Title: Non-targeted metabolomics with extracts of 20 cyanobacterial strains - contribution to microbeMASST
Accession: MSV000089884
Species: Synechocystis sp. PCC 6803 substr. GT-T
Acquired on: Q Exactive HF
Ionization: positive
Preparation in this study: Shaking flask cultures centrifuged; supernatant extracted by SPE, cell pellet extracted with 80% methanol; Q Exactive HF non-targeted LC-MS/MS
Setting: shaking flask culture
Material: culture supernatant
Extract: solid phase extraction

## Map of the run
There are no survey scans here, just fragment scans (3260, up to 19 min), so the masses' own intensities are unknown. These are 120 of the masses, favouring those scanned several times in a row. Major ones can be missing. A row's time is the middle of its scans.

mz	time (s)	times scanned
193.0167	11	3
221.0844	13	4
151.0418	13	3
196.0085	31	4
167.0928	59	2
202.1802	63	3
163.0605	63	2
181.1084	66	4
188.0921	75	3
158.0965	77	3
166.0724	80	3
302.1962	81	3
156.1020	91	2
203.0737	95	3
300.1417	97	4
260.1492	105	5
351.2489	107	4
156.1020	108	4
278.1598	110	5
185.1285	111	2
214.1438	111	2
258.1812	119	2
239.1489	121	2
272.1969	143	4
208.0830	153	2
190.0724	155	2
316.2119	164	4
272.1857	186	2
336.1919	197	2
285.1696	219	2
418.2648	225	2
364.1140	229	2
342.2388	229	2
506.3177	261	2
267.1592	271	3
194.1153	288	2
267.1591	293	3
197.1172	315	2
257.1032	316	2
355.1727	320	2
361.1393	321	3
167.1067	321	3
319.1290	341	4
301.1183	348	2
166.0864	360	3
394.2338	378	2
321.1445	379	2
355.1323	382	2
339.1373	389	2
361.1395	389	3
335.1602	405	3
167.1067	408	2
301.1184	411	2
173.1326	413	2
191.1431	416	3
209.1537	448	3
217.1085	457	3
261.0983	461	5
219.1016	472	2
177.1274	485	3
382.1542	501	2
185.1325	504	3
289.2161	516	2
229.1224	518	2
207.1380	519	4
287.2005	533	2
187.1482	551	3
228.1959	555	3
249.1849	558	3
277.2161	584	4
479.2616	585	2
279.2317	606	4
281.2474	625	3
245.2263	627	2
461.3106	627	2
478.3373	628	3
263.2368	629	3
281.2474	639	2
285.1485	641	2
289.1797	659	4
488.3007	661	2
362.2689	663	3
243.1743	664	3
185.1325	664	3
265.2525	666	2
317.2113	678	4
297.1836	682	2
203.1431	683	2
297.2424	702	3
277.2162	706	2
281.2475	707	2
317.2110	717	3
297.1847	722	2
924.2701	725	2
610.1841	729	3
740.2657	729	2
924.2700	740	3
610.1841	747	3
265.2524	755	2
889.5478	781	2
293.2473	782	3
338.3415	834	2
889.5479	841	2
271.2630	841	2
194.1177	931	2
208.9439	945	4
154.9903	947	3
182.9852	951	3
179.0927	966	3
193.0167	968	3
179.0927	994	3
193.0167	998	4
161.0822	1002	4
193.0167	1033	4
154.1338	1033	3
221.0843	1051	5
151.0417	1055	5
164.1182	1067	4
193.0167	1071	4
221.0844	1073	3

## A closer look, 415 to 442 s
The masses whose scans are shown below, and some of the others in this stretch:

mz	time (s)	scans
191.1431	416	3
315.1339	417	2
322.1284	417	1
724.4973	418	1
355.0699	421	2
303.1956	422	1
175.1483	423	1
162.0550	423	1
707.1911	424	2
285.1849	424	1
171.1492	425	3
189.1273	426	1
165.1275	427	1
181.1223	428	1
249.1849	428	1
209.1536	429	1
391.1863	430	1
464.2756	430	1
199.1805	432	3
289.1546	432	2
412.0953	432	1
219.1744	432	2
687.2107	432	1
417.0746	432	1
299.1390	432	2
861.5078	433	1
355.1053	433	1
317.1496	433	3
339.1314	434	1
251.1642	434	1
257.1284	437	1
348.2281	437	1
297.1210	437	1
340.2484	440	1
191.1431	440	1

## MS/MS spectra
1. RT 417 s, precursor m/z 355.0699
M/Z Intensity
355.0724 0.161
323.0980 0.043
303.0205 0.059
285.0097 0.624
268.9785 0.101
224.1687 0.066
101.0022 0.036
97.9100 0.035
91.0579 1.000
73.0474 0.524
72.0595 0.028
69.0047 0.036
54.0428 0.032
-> Likely siloxane background ion. Estimated probability 0.95.

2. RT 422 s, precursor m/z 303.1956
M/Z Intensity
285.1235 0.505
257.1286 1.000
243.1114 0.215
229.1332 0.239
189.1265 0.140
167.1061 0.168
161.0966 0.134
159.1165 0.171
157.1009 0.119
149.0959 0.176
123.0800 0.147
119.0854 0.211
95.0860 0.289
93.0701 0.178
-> Composition C19H27O3+; not identified further. Estimated probability 0.97.
Peak assignments: 167.1061 C10H15O2+ | 161.0966 C11H13O+ | 159.1165 C12H15+ | 157.1009 C12H13+ | 149.0959 C10H13O+ | 123.0800 C8H11O+ | 119.0854 C9H11+ | 95.0860 C7H11+ | 93.0701 C7H9+
Ranked candidates for C19H26O3 [M+H]+: 7% 9alpha-hydroxy-androst-4-ene-3,17-dione, CC12CCC3(O)C(CCC4=CC(=O)CCC43C)C1CCC2=O | 4% CC12CCC3(O)C(CC=C4C=C(O)CCC43C)C1CCC2=O | 4% CC12CC(=O)C3C(CC=C4CC(O)CCC43C)C1CCC2=O | 85% none of these

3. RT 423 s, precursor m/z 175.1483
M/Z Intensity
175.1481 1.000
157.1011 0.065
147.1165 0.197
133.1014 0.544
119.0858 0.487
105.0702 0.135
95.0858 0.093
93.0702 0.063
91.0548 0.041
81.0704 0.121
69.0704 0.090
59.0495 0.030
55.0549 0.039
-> Composition C13H19+; not identified further. Estimated probability 1.00.
Peak assignments: 175.1481 precursor | 147.1165 C11H15+ (loss of C2H4) | 133.1014 C10H13+ (loss of C3H6) | 119.0858 C9H11+ (loss of C4H8) | 105.0702 C8H9+ (loss of C5H10) | 95.0858 C7H11+ (loss of C6H8) | 93.0702 C7H9+ (loss of C6H10) | 91.0548 C7H7+ (loss of C6H12) | 81.0704 C6H9+ (loss of C7H10) | 69.0704 C5H9+ | 55.0549 C4H7+
Ranked candidates for C13H20O [M+H-H2O]+: 12% 2,5,5-trimethyl-1,3,6,7-tetrahydronaphthalen-2-ol, CC1(O)CC=C2C(=CCCC2(C)C)C1 | 3% CC1=CC2=CC(O)CC(C)(C)C2CC1 (in silico) | 85% none of these

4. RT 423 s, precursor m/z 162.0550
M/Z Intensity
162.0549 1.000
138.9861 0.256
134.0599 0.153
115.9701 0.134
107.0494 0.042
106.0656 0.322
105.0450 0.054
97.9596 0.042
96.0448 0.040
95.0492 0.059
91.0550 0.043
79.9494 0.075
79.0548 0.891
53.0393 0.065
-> Composition C9H8NO2+; not identified further. Estimated probability 1.00.
Peak assignments: 162.0549 precursor | 134.0599 C8H8NO+ (loss of CO) | 107.0494 C7H7O+ (loss of C2HNO) | 106.0656 C7H8N+ (loss of C2O2) | 96.0448 C5H6NO+ (loss of C4H2O) | 95.0492 C6H7O+ (loss of C3HNO) | 91.0550 C7H7+ (loss of C2HNO2) | 79.0548 C6H7+ (loss of C3HNO2) | 53.0393 C4H5+

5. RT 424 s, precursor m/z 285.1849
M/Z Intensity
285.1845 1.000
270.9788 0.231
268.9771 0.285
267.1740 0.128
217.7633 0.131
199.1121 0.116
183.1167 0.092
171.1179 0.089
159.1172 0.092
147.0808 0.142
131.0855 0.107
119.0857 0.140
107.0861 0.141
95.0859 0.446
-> Composition C19H25O2+; not identified further. Estimated probability 1.00.
Peak assignments: 285.1845 precursor | 199.1121 C14H15O+ (loss of C5H10O) | 183.1167 C14H15+ | 171.1179 C13H15+ | 159.1172 C12H15+ | 147.0808 C10H11O+ | 131.0855 C10H11+ | 119.0857 C9H11+ | 107.0861 C8H11+ | 95.0859 C7H11+
Ranked candidates: 7% CC12CC(=O)C3C(CC=C4C=CCCC43C)C1CCC2=O as [M+H]+ | 6% CC#CC12CCC(=O)C=C1C1(C)CCC(=O)C(C)C1CC2 as [M+H]+ | 4% 16-Oxocafestol, CC12CCc3occc3C1CCC13CC(=O)C(CCC12)C3 as [M+H]+ | 3% CC12CCC3C(=CC=C4CC(=O)CCC43C)C1CCC2=O as [M+H]+ | 3% CC12CC(=O)C3C(CC=C4CC(O)CCC43C)C1CCC2=O as [M+H-H2O]+ | 77% none of these

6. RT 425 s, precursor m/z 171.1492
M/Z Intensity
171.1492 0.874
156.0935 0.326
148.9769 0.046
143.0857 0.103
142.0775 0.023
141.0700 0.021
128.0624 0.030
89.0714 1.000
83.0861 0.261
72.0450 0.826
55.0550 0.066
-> Ion C9H19N2O+, likely [M+H]+ of C9H18N2O; structure open. Estimated probability 0.91.
Peak assignments: 171.1492 precursor | 89.0714 C3H9N2O+ (loss of C6H10) | 83.0861 C6H11+ (loss of C3H8N2O) | 72.0450 C3H6NO+ (loss of C6H13N) | 55.0550 C4H7+
Ranked candidates for C9H18N2O [M+H]+: 27% 3-Cyclohexyl-1,1-dimethylurea, CN(C)C(=O)NC1CCCCC1 | 73% none of these

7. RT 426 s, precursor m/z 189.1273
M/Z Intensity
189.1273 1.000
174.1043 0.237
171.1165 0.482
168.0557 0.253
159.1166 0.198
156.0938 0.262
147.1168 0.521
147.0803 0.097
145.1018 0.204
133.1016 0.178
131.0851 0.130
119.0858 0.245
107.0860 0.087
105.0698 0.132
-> Composition C13H17O+; not identified further. Estimated probability 1.00.
Peak assignments: 189.1273 precursor | 174.1043 C12H14O+• | 171.1165 C13H15+ (loss of H2O) | 159.1166 C12H15+ (loss of CH2O) | 156.0938 C12H12+• | 147.1168 C11H15+ (loss of C2H2O) | 147.0803 C10H11O+ (loss of C3H6) | 145.1018 C11H13+ (loss of C2H4O) | 133.1016 C10H13+ (loss of C3H4O) | 131.0851 C10H11+ (loss of C3H6O) | 119.0858 C9H11+ (loss of C4H6O) | 107.0860 C8H11+ (loss of C5H6O) | 105.0698 C8H9+ (loss of C5H8O)

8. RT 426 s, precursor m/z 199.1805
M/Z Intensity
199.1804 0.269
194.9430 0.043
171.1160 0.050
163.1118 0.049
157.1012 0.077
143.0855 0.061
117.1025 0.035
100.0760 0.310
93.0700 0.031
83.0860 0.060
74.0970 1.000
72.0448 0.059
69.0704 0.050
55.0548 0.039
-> Ion C11H23N2O+, likely [M+H]+ of C11H22N2O; structure open. Estimated probability 0.95.
Peak assignments: 199.1804 precursor | 100.0760 C5H10NO+ (loss of C6H13N) | 83.0860 C6H11+ | 74.0970 C4H12N+ | 72.0448 C3H6NO+ | 69.0704 C5H9+
Ranked candidates for C11H22N2O [M+H]+: 27% 3-cyclohexyl-1,1-diethylurea, CCN(CC)C(=O)NC1CCCCC1 | 73% none of these

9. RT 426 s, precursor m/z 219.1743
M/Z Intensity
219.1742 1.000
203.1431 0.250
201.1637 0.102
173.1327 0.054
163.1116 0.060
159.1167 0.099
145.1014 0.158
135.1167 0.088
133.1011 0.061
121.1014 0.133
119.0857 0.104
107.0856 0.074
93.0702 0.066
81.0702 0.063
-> Composition C15H23O+; not identified further. Estimated probability 1.00.
Peak assignments: 219.1742 precursor | 203.1431 C14H19O+ (loss of CH4) | 201.1637 C15H21+ (loss of H2O) | 173.1327 C13H17+ (loss of C2H6O) | 163.1116 C11H15O+ (loss of C4H8) | 159.1167 C12H15+ (loss of C3H8O) | 145.1014 C11H13+ (loss of C4H10O) | 135.1167 C10H15+ (loss of C5H8O) | 133.1011 C10H13+ (loss of C5H10O) | 121.1014 C9H13+ (loss of C6H10O) | 119.0857 C9H11+ | 107.0856 C8H11+ | 93.0702 C7H9+ | 81.0702 C6H9+
Ranked candidates for C15H24O2 [M+H-H2O]+: 44% 3,5-Di-tert-butyl-4-hydroxybenzyl alcohol, CC(C)(C)c1cc(CO)cc(C(C)(C)C)c1O | 56% none of these

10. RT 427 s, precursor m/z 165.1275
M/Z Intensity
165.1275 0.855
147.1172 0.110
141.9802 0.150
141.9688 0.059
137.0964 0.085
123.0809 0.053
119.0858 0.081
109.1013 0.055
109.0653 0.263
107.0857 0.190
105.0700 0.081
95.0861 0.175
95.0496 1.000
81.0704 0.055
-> Composition C11H17O+; not identified further. Estimated probability 1.00.
Peak assignments: 165.1275 precursor | 147.1172 C11H15+ (loss of H2O) | 137.0964 C9H13O+ (loss of C2H4) | 123.0809 C8H11O+ (loss of C3H6) | 119.0858 C9H11+ (loss of C2H6O) | 109.1013 C8H13+ (loss of C3H4O) | 109.0653 C7H9O+ (loss of C4H8) | 107.0857 C8H11+ (loss of C3H6O) | 105.0700 C8H9+ (loss of C3H8O) | 95.0861 C7H11+ (loss of C4H6O) | 95.0496 C6H7O+ (loss of C5H10) | 81.0704 C6H9+ (loss of C5H8O)

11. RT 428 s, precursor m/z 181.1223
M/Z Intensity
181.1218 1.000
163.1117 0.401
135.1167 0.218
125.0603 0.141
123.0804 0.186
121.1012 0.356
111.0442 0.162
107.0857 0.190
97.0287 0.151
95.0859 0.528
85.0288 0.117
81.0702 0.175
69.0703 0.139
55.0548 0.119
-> [M+H]+ of C11H16O2, probably Dihydroactinidiolide, CC1(C)CCCC2(C)OC(=O)C=C12. Estimated probability 0.79.
Peak assignments: 181.1218 precursor | 163.1117 C11H15O+ (loss of H2O) | 135.1167 C10H15+ (loss of CH2O2) | 125.0603 C7H9O2+ (loss of C4H8) | 123.0804 C8H11O+ (loss of C3H6O) | 121.1012 C9H13+ (loss of C2H4O2) | 111.0442 C6H7O2+ (loss of C5H10) | 107.0857 C8H11+ (loss of C3H6O2) | 97.0287 C5H5O2+ (loss of C6H12) | 95.0859 C7H11+ (loss of C4H6O2) | 85.0288 C4H5O2+ (loss of C7H12) | 81.0702 C6H9+ | 69.0703 C5H9+ | 55.0548 C4H7+
Ranked candidates for C11H16O2 [M+H]+: 79% Dihydroactinidiolide, CC1(C)CCCC2(C)OC(=O)C=C12 | 21% none of these

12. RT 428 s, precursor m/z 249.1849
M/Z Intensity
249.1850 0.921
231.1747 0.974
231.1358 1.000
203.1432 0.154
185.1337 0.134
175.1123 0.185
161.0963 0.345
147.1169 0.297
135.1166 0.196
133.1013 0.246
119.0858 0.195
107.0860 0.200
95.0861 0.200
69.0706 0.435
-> Composition C16H25O2+; not identified further. Estimated probability 0.99.
Peak assignments: 249.1850 precursor | 231.1747 C16H23O+ (loss of H2O) | 203.1432 C14H19O+ (loss of C2H6O) | 185.1337 C14H17+ | 175.1123 C12H15O+ (loss of C4H10O) | 161.0963 C11H13O+ (loss of C5H12O) | 147.1169 C11H15+ | 135.1166 C10H15+ | 133.1013 C10H13+ | 119.0858 C9H11+ | 107.0860 C8H11+ | 95.0861 C7H11+ | 69.0706 C5H9+

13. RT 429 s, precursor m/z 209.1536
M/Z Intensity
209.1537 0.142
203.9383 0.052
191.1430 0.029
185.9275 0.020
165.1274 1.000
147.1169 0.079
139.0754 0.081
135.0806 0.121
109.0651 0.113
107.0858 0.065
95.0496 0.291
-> Composition C13H21O2+; not identified further. Estimated probability 0.99.
Peak assignments: 209.1537 precursor | 165.1274 C11H17O+ (loss of C2H4O) | 147.1169 C11H15+ (loss of C2H6O2) | 139.0754 C8H11O2+ (loss of C5H10) | 135.0806 C9H11O+ (loss of C4H10O) | 109.0651 C7H9O+ | 107.0858 C8H11+ | 95.0496 C6H7O+

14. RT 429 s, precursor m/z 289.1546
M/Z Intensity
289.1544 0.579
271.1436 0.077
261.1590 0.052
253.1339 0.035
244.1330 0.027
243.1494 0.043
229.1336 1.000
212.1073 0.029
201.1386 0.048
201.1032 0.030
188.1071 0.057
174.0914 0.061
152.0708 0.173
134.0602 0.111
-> Composition C16H21N2O3+; not identified further. Estimated probability 1.00.
Peak assignments: 289.1544 precursor | 243.1494 C15H19N2O+ (loss of CH2O2) | 229.1336 C14H17N2O+ (loss of C2H4O2) | 201.1386 C13H17N2+ (loss of C3H4O3) | 188.1071 C12H14NO+ | 174.0914 C11H12NO+ | 152.0708 C8H10NO2+ | 134.0602 C8H8NO+

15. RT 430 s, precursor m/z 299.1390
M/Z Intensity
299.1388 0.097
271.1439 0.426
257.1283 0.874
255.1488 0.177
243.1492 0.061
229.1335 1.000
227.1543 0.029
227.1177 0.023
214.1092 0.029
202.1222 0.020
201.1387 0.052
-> Composition C17H19N2O3+; not identified further. Estimated probability 0.98.
Peak assignments: 299.1388 precursor | 271.1439 C16H19N2O2+ (loss of CO) | 257.1283 C15H17N2O2+ (loss of C2H2O) | 255.1488 C16H19N2O+ (loss of CO2) | 243.1492 C15H19N2O+ (loss of C2O2) | 229.1335 C14H17N2O+ (loss of C3H2O2) | 201.1387 C13H17N2+ (loss of C4H2O3)

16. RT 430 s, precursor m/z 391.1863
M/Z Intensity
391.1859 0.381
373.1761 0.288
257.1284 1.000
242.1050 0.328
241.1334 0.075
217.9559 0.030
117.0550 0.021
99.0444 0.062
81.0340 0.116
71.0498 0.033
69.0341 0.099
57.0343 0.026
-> Composition C20H27N2O6+; not identified further. Estimated probability 1.00.
Peak assignments: 391.1859 precursor | 373.1761 C20H25N2O5+ (loss of H2O) | 257.1284 C15H17N2O2+ | 242.1050 C14H14N2O2+• | 241.1334 C15H17N2O+ | 99.0444 C5H7O2+ | 81.0340 C5H5O+ | 69.0341 C4H5O+

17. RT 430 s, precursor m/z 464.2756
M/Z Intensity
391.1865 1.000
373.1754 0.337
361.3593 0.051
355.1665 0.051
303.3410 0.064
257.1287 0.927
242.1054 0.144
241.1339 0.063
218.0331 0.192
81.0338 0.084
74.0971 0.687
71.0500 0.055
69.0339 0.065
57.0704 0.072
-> Ranked ion formulas (unconfirmed): C24H38N3O6+ 0.50. If right, neutral C24H37N3O6, [M+H]+. Under C24H38N3O6+: fragments: 391.1865 C20H27N2O6+, 257.1287 C15H17N2O2+, 241.1339 C15H17N2O+, 81.0338 C5H5O+, 74.0971 C4H12N+, 71.0500 C4H7O+, 69.0339 C4H5O+, 57.0704 C4H9+.

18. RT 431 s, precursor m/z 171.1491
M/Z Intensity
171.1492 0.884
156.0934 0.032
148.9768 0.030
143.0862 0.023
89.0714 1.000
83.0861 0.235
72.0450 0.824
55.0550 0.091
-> Ion C9H19N2O+, likely [M+H]+ of C9H18N2O; structure open. Estimated probability 0.90.
Peak assignments: 171.1492 precursor | 89.0714 C3H9N2O+ (loss of C6H10) | 83.0861 C6H11+ (loss of C3H8N2O) | 72.0450 C3H6NO+ (loss of C6H13N) | 55.0550 C4H7+
Ranked candidates for C9H18N2O [M+H]+: 28% 3-Cyclohexyl-1,1-dimethylurea, CN(C)C(=O)NC1CCCCC1 | 72% none of these

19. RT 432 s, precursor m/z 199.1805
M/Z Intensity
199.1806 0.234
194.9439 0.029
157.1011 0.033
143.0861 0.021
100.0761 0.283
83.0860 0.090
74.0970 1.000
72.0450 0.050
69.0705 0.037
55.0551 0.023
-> Ion C11H23N2O+, likely [M+H]+ of C11H22N2O; structure open. Estimated probability 0.96.
Peak assignments: 199.1806 precursor | 100.0761 C5H10NO+ (loss of C6H13N) | 83.0860 C6H11+ | 74.0970 C4H12N+ | 72.0450 C3H6NO+
Ranked candidates for C11H22N2O [M+H]+: 20% 3-cyclohexyl-1,1-diethylurea, CCN(CC)C(=O)NC1CCCCC1 | 80% none of these

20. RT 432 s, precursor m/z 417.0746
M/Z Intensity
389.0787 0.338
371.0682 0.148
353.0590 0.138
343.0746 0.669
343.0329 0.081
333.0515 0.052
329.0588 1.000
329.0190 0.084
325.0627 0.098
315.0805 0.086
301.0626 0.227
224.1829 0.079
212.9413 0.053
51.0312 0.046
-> Precursor loses CH2O2 + H2O to 353.0590, C2H2O3 to 343.0746. Ranked ion formulas (unconfirmed): C25H14NaO5+ 0.15.

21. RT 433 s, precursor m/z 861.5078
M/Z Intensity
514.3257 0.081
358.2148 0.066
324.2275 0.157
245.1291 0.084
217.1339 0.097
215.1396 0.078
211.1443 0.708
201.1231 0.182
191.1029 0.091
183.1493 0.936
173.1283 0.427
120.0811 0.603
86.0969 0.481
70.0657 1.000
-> Ion C42H69N8O11+, likely [M+H]+ of C42H68N8O11; structure open. Estimated probability 0.71.
Peak assignments: 514.3257 C24H44N5O7+ | 324.2275 C15H28N6O2+• | 245.1291 C14H17N2O2+ | 217.1339 C13H17N2O+ | 215.1396 C10H19N2O3+ | 211.1443 C11H19N2O2+ | 201.1231 C9H17N2O3+ | 191.1029 C7H15N2O4+ | 183.1493 C10H19N2O+ | 173.1283 C8H17N2O2+ | 120.0811 C8H10N+ | 86.0969 C5H12N+ | 70.0657 C4H8N+
Ranked candidates for C42H68N8O11 [M+H]+: 39% CCC(C)C(NC(=O)C1CCCN1CC(O)C(Cc1ccccc1)NC(=O)C(CC(N)=O)NC(=O)C(CC(C)C)NC(=O)C(CO)NC(C)=O)C(=O)NC(C(=O)OC)C(C)C | 12% COC(=O)C(NC(=O)C(CC(C)C)NC(=O)C1CCCN1CC(O)C(Cc1ccccc1)NC(=O)C(CC(N)=O)NC(=O)C(CC(C)C)NC(=O)C(CO)NC(C)=O)C(C)C | 4% CCC(C)C(NC(=O)C(NC(C)=O)C(C)C)C(=O)N1CCCC1C(O)C(O)C(Cc1ccccc1)NC(=O)C(CC(N)=O)NC(=O)C(CC(C)C)NC(=O)C(CO)NC(C)=O | 45% none of these

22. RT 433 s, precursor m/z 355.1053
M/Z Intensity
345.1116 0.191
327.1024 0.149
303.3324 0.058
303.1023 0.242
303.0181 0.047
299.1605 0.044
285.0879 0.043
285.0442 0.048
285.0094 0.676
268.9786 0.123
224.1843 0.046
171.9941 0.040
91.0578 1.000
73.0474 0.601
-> Likely siloxane background ion. Estimated probability 0.75.

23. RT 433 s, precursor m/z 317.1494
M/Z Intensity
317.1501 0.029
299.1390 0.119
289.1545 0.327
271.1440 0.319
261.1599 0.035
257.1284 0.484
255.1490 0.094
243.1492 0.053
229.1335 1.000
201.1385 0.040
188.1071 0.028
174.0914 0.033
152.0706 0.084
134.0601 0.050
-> Ion C17H21N2O4+, likely [M+H]+ of C17H20N2O4; structure open. Estimated probability 0.86.
Peak assignments: 317.1501 precursor | 299.1390 C17H19N2O3+ (loss of H2O) | 289.1545 C16H21N2O3+ (loss of CO) | 271.1440 C16H19N2O2+ (loss of CH2O2) | 257.1284 C15H17N2O2+ (loss of C2H4O2) | 255.1490 C16H19N2O+ (loss of CH2O3) | 243.1492 C15H19N2O+ (loss of C2H2O3) | 229.1335 C14H17N2O+ (loss of C3H4O3) | 152.0706 C8H10NO2+ | 134.0601 C8H8NO+
Ranked candidates for C17H20N2O4 [M+H]+: 11% CCC1=C(C)C(=O)NC1=Cc1[nH]c(C=O)c(CCC(=O)O)c1C (in silico) | 5% CCC1=C(C)C(=Cc2[nH]c(C=O)c(CCC(=O)O)c2C)NC1=O (in silico) | 84% none of these

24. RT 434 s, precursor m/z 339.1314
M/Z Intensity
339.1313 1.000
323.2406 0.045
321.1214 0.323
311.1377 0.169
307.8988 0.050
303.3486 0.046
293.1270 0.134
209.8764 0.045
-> Ion C17H20N2NaO4+, likely [M+Na]+ of C17H20N2O4; structure open. This ion alone may not settle the call. Estimated probability 0.80.
Peak assignments: 339.1313 precursor | 321.1214 C17H18N2NaO3+ (loss of H2O) | 311.1377 C16H20N2NaO3+ (loss of CO) | 293.1270 C16H18N2NaO2+ (loss of CH2O2)

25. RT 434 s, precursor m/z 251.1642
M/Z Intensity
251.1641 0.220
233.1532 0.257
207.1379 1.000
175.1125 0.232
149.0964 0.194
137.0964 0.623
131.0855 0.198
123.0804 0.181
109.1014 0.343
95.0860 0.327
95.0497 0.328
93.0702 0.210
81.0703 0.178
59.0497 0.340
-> Composition C15H23O3+; not identified further. Estimated probability 1.00.
Peak assignments: 251.1641 precursor | 207.1379 C13H19O2+ (loss of C2H4O) | 175.1125 C12H15O+ (loss of C3H8O2) | 149.0964 C10H13O+ | 137.0964 C9H13O+ | 131.0855 C10H11+ | 123.0804 C8H11O+ | 109.1014 C8H13+ | 95.0860 C7H11+ | 95.0497 C6H7O+ | 93.0702 C7H9+ | 81.0703 C6H9+ | 59.0497 C3H7O+

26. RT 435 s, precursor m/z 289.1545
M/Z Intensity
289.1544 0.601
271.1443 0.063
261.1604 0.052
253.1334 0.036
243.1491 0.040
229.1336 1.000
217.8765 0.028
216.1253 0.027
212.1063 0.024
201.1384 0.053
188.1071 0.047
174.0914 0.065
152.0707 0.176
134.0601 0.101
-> Composition C16H21N2O3+; not identified further. Estimated probability 1.00.
Peak assignments: 289.1544 precursor | 271.1443 C16H19N2O2+ (loss of H2O) | 261.1604 C15H21N2O2+ (loss of CO) | 229.1336 C14H17N2O+ (loss of C2H4O2) | 201.1384 C13H17N2+ (loss of C3H4O3) | 188.1071 C12H14NO+ | 174.0914 C11H12NO+ | 152.0707 C8H10NO2+ | 134.0601 C8H8NO+

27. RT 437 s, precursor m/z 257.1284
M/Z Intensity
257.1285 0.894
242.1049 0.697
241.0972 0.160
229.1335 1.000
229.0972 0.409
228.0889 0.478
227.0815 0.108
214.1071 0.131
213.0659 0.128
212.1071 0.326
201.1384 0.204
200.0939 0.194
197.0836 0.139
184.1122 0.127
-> Composition C15H17N2O2+; not identified further. Possibly formed in the source. Estimated probability 1.00.
Peak assignments: 257.1285 precursor | 242.1049 C14H14N2O2+• | 241.0972 C14H13N2O2+ (loss of CH4) | 229.1335 C14H17N2O+ (loss of CO) | 229.0972 C13H13N2O2+ (loss of C2H4) | 227.0815 C13H11N2O2+ (loss of C2H6) | 213.0659 C12H9N2O2+ (loss of C3H8) | 212.1071 C14H14NO+ (loss of CH3NO) | 201.1384 C13H17N2+ (loss of C2O2) | 197.0836 C13H11NO+• | 184.1122 C13H14N+ (loss of C2H3NO2)

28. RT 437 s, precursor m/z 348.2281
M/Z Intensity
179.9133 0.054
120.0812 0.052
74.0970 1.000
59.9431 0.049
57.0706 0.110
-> Ranked ion formulas (unconfirmed): C19H30N3O3+ 0.64. If right, neutral C19H29N3O3, [M+H]+. Under C19H30N3O3+: assigned ions: 120.0812 C8H10N+, 74.0970 C4H12N+, 57.0706 C4H9+.

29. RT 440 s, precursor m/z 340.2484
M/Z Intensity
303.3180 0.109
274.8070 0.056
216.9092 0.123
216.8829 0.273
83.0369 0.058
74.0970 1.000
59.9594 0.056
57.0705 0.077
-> Composition C19H34NO4+; not identified further. Estimated probability 0.98.
Peak assignments: 57.0705 C4H9+

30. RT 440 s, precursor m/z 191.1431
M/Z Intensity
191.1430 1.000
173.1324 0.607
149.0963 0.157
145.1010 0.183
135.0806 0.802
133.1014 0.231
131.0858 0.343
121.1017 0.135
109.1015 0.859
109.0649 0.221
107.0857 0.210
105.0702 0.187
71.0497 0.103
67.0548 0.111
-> Composition C13H19O+; not identified further. Estimated probability 1.00.
Peak assignments: 191.1430 precursor | 173.1324 C13H17+ (loss of H2O) | 149.0963 C10H13O+ (loss of C3H6) | 145.1010 C11H13+ (loss of C2H6O) | 135.0806 C9H11O+ (loss of C4H8) | 133.1014 C10H13+ (loss of C3H6O) | 131.0858 C10H11+ (loss of C3H8O) | 121.1017 C9H13+ (loss of C4H6O) | 109.1015 C8H13+ (loss of C5H6O) | 109.0649 C7H9O+ (loss of C6H10) | 107.0857 C8H11+ (loss of C5H8O) | 105.0702 C8H9+ (loss of C5H10O) | 71.0497 C4H7O+ | 67.0548 C5H7+

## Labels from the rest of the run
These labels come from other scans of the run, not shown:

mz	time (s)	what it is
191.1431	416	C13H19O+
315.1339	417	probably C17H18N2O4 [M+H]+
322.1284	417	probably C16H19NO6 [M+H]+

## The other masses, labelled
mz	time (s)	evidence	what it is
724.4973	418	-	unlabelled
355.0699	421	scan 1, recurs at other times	probably a siloxane background ion (perhaps background, or a peak's tail)
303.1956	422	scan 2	C19H27O3+
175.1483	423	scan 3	C13H19+
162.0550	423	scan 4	C9H8NO2+
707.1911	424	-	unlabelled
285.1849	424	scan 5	C19H25O2+
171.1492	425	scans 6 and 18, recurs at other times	probably C9H18N2O [M+H]+ (perhaps background, or a peak's tail)
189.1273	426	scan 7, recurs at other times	C13H17O+ (perhaps background, or a peak's tail)
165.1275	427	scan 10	C11H17O+
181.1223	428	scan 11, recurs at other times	likely Dihydroactinidiolide, C11H16O2 [M+H]+ (perhaps background, or a peak's tail)
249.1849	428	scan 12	C16H25O2+
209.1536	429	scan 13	C13H21O2+
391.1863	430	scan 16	C20H27N2O6+
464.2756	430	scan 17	unlabelled
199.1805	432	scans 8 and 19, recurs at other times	probably C11H22N2O [M+H]+ (perhaps background, or a peak's tail)
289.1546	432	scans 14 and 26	C16H21N2O3+
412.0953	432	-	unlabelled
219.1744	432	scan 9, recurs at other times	C15H23O+ (perhaps background, or a peak's tail)
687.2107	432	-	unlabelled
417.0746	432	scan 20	unlabelled
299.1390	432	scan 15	C17H19N2O3+
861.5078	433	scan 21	probably C42H68N8O11 [M+H]+
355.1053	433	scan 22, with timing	probably [M+K]+ of the molecule that gives 339.1314 (C17H20N2O4)
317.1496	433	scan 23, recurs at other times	probably C17H20N2O4 [M+H]+ (perhaps background, or a peak's tail)
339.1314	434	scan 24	probably C17H20N2O4 [M+Na]+
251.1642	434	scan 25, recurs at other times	C15H23O3+ (perhaps background, or a peak's tail)
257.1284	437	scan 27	C15H17N2O2+
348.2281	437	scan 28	unlabelled
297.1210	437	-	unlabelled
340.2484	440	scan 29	C19H34NO4+
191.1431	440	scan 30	C13H19O+

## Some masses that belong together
- At 434 s, 2 masses probably come from one molecule, C17H20N2O4: 339.1314 [M+Na]+ and 355.1053 [M+K]+.